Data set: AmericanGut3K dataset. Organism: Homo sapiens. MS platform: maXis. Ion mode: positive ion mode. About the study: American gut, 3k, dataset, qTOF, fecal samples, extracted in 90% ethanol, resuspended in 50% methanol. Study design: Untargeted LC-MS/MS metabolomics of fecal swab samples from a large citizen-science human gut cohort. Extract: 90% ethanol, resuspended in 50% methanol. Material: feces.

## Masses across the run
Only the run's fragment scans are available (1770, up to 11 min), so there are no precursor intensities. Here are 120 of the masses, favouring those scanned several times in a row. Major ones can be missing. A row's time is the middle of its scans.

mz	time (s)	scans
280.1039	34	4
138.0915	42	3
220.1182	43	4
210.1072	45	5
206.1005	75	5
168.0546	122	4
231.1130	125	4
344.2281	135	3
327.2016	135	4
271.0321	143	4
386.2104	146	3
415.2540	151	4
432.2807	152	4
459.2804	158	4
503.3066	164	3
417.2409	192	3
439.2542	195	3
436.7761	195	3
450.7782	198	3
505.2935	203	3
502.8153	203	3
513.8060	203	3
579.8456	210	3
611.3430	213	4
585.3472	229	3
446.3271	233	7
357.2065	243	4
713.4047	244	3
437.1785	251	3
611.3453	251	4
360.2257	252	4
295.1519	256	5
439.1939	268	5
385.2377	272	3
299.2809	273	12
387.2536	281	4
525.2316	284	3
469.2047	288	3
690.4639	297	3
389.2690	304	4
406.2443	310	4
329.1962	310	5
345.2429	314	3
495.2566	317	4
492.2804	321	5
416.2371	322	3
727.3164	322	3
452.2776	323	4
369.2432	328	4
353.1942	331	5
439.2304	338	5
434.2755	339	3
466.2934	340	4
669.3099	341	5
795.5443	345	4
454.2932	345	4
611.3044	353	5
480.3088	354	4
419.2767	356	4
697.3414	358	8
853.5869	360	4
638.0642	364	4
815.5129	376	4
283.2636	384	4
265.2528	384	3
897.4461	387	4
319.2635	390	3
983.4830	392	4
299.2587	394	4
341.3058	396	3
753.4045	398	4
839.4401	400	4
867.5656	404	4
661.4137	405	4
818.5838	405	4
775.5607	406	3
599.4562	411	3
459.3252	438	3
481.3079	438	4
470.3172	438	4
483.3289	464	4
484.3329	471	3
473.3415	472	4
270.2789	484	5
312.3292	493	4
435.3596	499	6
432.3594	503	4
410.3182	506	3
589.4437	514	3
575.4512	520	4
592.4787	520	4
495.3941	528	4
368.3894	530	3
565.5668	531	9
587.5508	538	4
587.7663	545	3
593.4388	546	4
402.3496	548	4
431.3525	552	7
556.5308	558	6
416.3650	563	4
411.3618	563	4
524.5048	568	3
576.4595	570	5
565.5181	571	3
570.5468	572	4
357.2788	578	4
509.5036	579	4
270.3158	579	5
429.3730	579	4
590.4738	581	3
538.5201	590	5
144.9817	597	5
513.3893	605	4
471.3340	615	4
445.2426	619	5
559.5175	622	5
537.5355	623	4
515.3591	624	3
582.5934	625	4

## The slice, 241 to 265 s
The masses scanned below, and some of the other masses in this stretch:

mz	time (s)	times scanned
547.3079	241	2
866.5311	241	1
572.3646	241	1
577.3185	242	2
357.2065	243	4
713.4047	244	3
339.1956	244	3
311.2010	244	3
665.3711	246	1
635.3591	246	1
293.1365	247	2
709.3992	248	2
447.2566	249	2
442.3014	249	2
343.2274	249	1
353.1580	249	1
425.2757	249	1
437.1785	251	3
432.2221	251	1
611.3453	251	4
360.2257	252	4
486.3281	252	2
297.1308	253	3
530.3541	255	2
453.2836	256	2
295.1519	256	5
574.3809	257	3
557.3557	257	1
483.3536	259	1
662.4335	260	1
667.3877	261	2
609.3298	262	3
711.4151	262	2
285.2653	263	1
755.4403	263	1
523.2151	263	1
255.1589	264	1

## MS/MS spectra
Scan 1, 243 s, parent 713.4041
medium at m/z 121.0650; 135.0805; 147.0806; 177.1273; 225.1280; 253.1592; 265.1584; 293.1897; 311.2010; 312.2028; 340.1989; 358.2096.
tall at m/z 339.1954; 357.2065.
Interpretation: Ion formula C44H57O8+; adduct and structure open.
Annotated peaks:
121.0650 C8H9O+
135.0805 C9H11O+
147.0806 C10H11O+
177.1273 C12H17O+
225.1280 C16H17O+
253.1592 C18H21O+
265.1584 C19H21O+
293.1897 C21H25O+
311.2010 C21H27O2+
339.1954 C22H27O3+
357.2065 C22H29O4+

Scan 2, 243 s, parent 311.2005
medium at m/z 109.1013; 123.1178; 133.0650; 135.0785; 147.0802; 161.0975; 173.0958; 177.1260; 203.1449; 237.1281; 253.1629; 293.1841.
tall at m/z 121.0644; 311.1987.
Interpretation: Ion formula C21H27O2+; adduct and structure open. Likely class: Steroids and steroid derivatives. May be an in-source fragment.
Annotated peaks:
109.1013 C8H13+
121.0644 C8H9O+ loss of C13H18O
123.1178 C9H15+ loss of C12H12O2
133.0650 C9H9O+ loss of C12H18O
147.0802 C10H11O+ loss of C11H16O
173.0958 C12H13O+ loss of C9H14O
237.1281 C17H17O+ loss of C4H10O
311.1987 precursor

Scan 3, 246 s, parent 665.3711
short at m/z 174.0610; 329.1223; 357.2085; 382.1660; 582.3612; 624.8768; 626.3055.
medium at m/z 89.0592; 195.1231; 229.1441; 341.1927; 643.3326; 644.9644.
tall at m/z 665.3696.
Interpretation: Ion formula probably C30H58NaO14+. Another ion of the same compound would help confirm this.

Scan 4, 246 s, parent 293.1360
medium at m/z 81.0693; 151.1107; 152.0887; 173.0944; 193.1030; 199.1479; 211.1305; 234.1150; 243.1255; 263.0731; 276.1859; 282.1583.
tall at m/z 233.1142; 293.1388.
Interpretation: Mass differences fit C2H4O2 to 233.1142. Low-mass fragments fit 81.0693 C6H9+.

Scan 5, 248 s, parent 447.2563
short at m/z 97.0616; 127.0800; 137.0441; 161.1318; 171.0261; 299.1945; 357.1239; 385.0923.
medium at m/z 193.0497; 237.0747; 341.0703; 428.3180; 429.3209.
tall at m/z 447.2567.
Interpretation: Low-mass fragments fit 161.1318 C12H17+.

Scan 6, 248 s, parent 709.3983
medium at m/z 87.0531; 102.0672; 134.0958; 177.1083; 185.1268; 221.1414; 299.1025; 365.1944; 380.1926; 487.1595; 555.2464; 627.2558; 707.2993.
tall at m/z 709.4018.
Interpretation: Ion formula probably C32H62NaO15+. Another ion of the same compound would help confirm this.

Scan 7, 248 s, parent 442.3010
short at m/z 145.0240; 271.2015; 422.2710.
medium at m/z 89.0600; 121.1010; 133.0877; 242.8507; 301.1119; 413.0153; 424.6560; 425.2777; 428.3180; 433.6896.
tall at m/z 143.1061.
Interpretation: [M+NH4]+ of C20H40O9; best candidate, uncertain: CCCCCC(=O)OCCOCCOCCOCCOCCOCCOCCO. This scan alone may not settle the call.
Chance of each structure for C20H40O9 [M+NH4]+:
CCCCCC(=O)OCCOCCOCCOCCOCCOCCOCCO: 0.70
none of these: 0.30
Annotated peaks:
89.0600 C4H9O2+
121.1010 C9H13+
143.1061 C8H15O2+

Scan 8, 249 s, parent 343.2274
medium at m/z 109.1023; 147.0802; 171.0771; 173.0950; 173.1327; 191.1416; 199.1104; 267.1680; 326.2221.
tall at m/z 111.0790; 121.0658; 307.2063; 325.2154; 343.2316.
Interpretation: Mass differences fit 2 H2O to 307.2063. Low-mass fragments fit 173.1327 C13H17+.

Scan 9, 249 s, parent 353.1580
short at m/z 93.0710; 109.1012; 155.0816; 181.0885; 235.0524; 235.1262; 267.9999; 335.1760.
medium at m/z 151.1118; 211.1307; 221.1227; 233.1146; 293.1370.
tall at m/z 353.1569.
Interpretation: Ion formula probably C16H26NaO7+. This scan alone may not settle the call.

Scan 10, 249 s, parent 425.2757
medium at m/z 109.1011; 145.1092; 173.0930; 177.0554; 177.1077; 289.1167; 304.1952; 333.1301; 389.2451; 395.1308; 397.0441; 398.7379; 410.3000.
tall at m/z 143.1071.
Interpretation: Appears at about the same time as scan 7, and together they fit one molecule, C20H40O9, as [M+NH4]+ there and [M+H]+ here. The ion is then C20H41O9+.
Annotated peaks:
109.1011 C8H13+
143.1071 C8H15O2+
177.0554 C10H9O3+

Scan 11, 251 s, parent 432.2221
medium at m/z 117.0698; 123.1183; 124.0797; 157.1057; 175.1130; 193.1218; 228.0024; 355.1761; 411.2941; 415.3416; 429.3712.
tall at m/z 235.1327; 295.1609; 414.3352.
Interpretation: Ion formula probably C20H34NO9+. This scan alone may not settle the call.

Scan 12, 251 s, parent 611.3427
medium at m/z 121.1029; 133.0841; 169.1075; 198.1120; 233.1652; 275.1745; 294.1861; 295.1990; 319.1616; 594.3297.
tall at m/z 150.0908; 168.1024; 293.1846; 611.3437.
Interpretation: Ion formula probably C33H47N4O7+. This scan alone may not settle the call.
Annotated peaks:
150.0908 C9H12NO+
168.1024 C9H14NO2+
198.1120 C10H16NO3+
233.1652 C14H21N2O+
275.1745 C16H23N2O2+
319.1616 C12H23N4O6+
611.3437 precursor

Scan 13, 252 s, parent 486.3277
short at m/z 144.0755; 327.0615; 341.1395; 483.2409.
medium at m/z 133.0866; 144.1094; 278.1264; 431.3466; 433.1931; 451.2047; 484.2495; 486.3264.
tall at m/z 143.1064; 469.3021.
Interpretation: Ion C22H48NO10+, likely [M+NH4]+ of C22H44O10; structure open. This scan alone may not settle the call.
Chance of each structure for C22H44O10 [M+NH4]+:
CCCCCC(=O)OCCOCCOCCOCCOCCOCCOCCOCCO: 0.41
none of these: 0.59
Annotated peaks:
143.1064 C8H15O2+
469.3021 C22H45O10+ loss of NH3
486.3264 precursor

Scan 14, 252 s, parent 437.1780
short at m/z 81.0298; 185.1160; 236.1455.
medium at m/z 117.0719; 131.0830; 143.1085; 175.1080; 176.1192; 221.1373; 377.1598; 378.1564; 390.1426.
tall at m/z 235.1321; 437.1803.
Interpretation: Unassigned.

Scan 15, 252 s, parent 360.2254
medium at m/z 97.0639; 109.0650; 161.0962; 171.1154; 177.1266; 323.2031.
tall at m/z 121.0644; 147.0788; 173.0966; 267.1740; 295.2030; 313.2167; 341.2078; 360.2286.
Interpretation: Low-mass fragments fit 109.0650 C7H9O+.

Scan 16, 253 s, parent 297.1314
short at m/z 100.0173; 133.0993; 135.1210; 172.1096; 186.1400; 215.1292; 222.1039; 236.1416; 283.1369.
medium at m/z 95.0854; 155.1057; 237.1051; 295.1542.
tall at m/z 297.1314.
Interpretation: Ion formula C13H22NaO6+; adduct and structure open. This scan alone may not settle the call.

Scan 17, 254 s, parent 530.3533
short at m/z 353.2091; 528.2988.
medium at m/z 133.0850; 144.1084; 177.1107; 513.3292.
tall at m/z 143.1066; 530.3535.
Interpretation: Ion C24H52NO11+, likely [M+NH4]+ of C24H48O11; structure open. This scan alone may not settle the call.
Chance of each structure for C24H48O11 [M+NH4]+:
CCCCCC(=O)OCCOCCOCCOCCOCCOCCOCCOCCOCCO: 0.39
CCC(C)CC(=O)OCCOCCOCCOCCOCCOCCOCCOCCOCCO (in silico): 0.06
none of these: 0.55
Annotated peaks:
143.1066 C8H15O2+
530.3535 precursor

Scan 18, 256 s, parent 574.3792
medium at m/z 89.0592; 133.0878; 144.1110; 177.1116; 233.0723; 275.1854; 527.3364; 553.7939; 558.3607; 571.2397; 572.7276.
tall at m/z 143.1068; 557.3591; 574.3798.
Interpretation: Ion formula C26H56NO12+; adduct and structure open. This scan alone may not settle the call.
Annotated peaks:
89.0592 C4H9O2+
143.1068 C8H15O2+
177.1116 C8H17O4+
275.1854 C14H27O5+
574.3798 precursor

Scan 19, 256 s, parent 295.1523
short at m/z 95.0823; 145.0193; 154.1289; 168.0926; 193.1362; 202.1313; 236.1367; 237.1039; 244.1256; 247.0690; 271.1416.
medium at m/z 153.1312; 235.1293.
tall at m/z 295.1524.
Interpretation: Ion formula probably C14H24NaO5+. This scan alone may not settle the call.

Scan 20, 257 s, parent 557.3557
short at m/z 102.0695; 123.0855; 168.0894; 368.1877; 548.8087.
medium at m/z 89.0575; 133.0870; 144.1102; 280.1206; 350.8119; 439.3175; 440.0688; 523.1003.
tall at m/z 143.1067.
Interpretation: Ion C26H53O12+, likely [M+H]+ of C26H52O12; structure open. This scan alone may not settle the call.
Annotated peaks:
143.1067 C8H15O2+

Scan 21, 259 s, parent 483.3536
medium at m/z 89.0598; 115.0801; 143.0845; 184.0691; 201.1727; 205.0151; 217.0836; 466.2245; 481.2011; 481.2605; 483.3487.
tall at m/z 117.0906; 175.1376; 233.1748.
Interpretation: [M+H]+ of C24H50O9, probably PPG (8), CC(O)COC(C)COC(C)COC(C)COC(C)COC(C)COC(C)COC(C)CO.

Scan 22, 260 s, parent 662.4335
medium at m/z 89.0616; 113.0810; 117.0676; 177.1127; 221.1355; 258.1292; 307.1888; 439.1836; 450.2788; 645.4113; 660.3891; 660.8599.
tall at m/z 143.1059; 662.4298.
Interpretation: Ion formula C30H64NO14+; adduct and structure open. This scan alone may not settle the call.
Annotated peaks:
143.1059 C8H15O2+
177.1127 C8H17O4+
662.4298 precursor

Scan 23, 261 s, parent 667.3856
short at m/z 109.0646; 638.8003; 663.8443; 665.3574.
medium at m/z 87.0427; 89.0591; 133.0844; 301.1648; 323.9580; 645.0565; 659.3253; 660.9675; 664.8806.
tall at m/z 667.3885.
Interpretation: Ion formula probably C30H60NaO14+. Another ion of the same compound would help confirm this.

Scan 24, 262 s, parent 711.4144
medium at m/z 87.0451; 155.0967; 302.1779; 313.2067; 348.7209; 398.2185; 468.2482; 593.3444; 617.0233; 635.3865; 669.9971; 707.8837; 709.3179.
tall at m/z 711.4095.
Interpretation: Ion formula probably C32H64NaO15+. Another ion of the same compound would help confirm this.

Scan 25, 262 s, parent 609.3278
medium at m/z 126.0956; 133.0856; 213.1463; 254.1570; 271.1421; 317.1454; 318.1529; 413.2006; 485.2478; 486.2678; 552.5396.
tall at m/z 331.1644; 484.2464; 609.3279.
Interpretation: Ion C33H45N4O7+, likely [M+H]+ of C33H44N4O7; structure open. This scan alone may not settle the call.
Annotated peaks:
271.1421 C13H21NO5+•
317.1454 C12H21N4O6+
318.1529 C12H22N4O6+•
331.1644 C18H23N2O4+
484.2464 C31H34NO4+
609.3279 precursor

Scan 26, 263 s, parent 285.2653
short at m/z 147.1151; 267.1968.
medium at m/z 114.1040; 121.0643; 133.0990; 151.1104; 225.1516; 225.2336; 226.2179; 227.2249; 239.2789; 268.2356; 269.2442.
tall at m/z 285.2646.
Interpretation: Ion formula probably C15H33N4O+.

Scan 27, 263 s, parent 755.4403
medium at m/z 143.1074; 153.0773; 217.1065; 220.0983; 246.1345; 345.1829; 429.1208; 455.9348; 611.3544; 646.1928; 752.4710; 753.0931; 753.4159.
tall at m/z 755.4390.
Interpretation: Ion formula probably C34H68NaO16+. Another ion of the same compound would help confirm this.

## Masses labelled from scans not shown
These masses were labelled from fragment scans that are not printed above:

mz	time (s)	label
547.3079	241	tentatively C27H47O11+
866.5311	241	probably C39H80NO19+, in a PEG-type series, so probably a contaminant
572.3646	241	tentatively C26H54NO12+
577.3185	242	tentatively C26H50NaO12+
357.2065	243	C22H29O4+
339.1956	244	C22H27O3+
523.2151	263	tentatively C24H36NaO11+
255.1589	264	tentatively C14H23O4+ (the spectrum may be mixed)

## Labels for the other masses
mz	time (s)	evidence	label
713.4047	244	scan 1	C44H57O8+
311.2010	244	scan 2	C21H27O2+
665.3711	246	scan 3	tentatively C30H58NaO14+
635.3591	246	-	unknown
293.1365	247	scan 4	unknown
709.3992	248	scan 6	tentatively C32H62NaO15+
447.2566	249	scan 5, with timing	probably [M+Na]+ of the molecule that gives 442.3014 (tentatively CCCCCC(=O)OCCOCCOCCOCCOCCOCCOCCO), usually a lab contaminant
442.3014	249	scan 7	tentatively CCCCCC(=O)OCCOCCOCCOCCOCCOCCOCCO, C20H40O9 [M+NH4]+, usually a lab contaminant
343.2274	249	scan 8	unknown
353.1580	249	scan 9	tentatively C16H26NaO7+
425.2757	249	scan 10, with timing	probably [M+H]+ of the molecule that gives 442.3014 (tentatively CCCCCC(=O)OCCOCCOCCOCCOCCOCCOCCO), usually a lab contaminant
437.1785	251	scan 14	unknown
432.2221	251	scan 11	tentatively C20H34NO9+
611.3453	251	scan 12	tentatively C33H47N4O7+
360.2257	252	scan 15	unknown
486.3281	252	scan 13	probably C22H44O10 [M+NH4]+
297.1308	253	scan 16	probably C13H22NaO6+
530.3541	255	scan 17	probably C24H48O11 [M+NH4]+
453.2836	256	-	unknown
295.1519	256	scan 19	tentatively C14H24NaO5+
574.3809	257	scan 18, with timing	probably [M+NH4]+ of the molecule that gives 557.3557 (C26H52O12)
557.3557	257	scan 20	probably C26H52O12 [M+H]+
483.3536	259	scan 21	likely PPG (8), C24H50O9 [M+H]+, usually a lab contaminant
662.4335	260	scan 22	probably C30H64NO14+
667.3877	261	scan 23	tentatively C30H60NaO14+
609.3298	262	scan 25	probably C33H44N4O7 [M+H]+
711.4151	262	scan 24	tentatively C32H64NaO15+
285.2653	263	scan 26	tentatively C15H33N4O+
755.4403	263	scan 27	tentatively C34H68NaO16+

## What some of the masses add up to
- At 249 s, 3 masses probably come from one molecule, tentatively CCCCCC(=O)OCCOCCOCCOCCOCCOCCOCCO (C20H40O9), usually a lab contaminant: 442.3014 [M+NH4]+, 425.2757 [M+H]+ and 447.2566 [M+Na]+.
- At 257 s, 2 masses probably come from one molecule, C26H52O12: 557.3557 [M+H]+ and 574.3809 [M+NH4]+.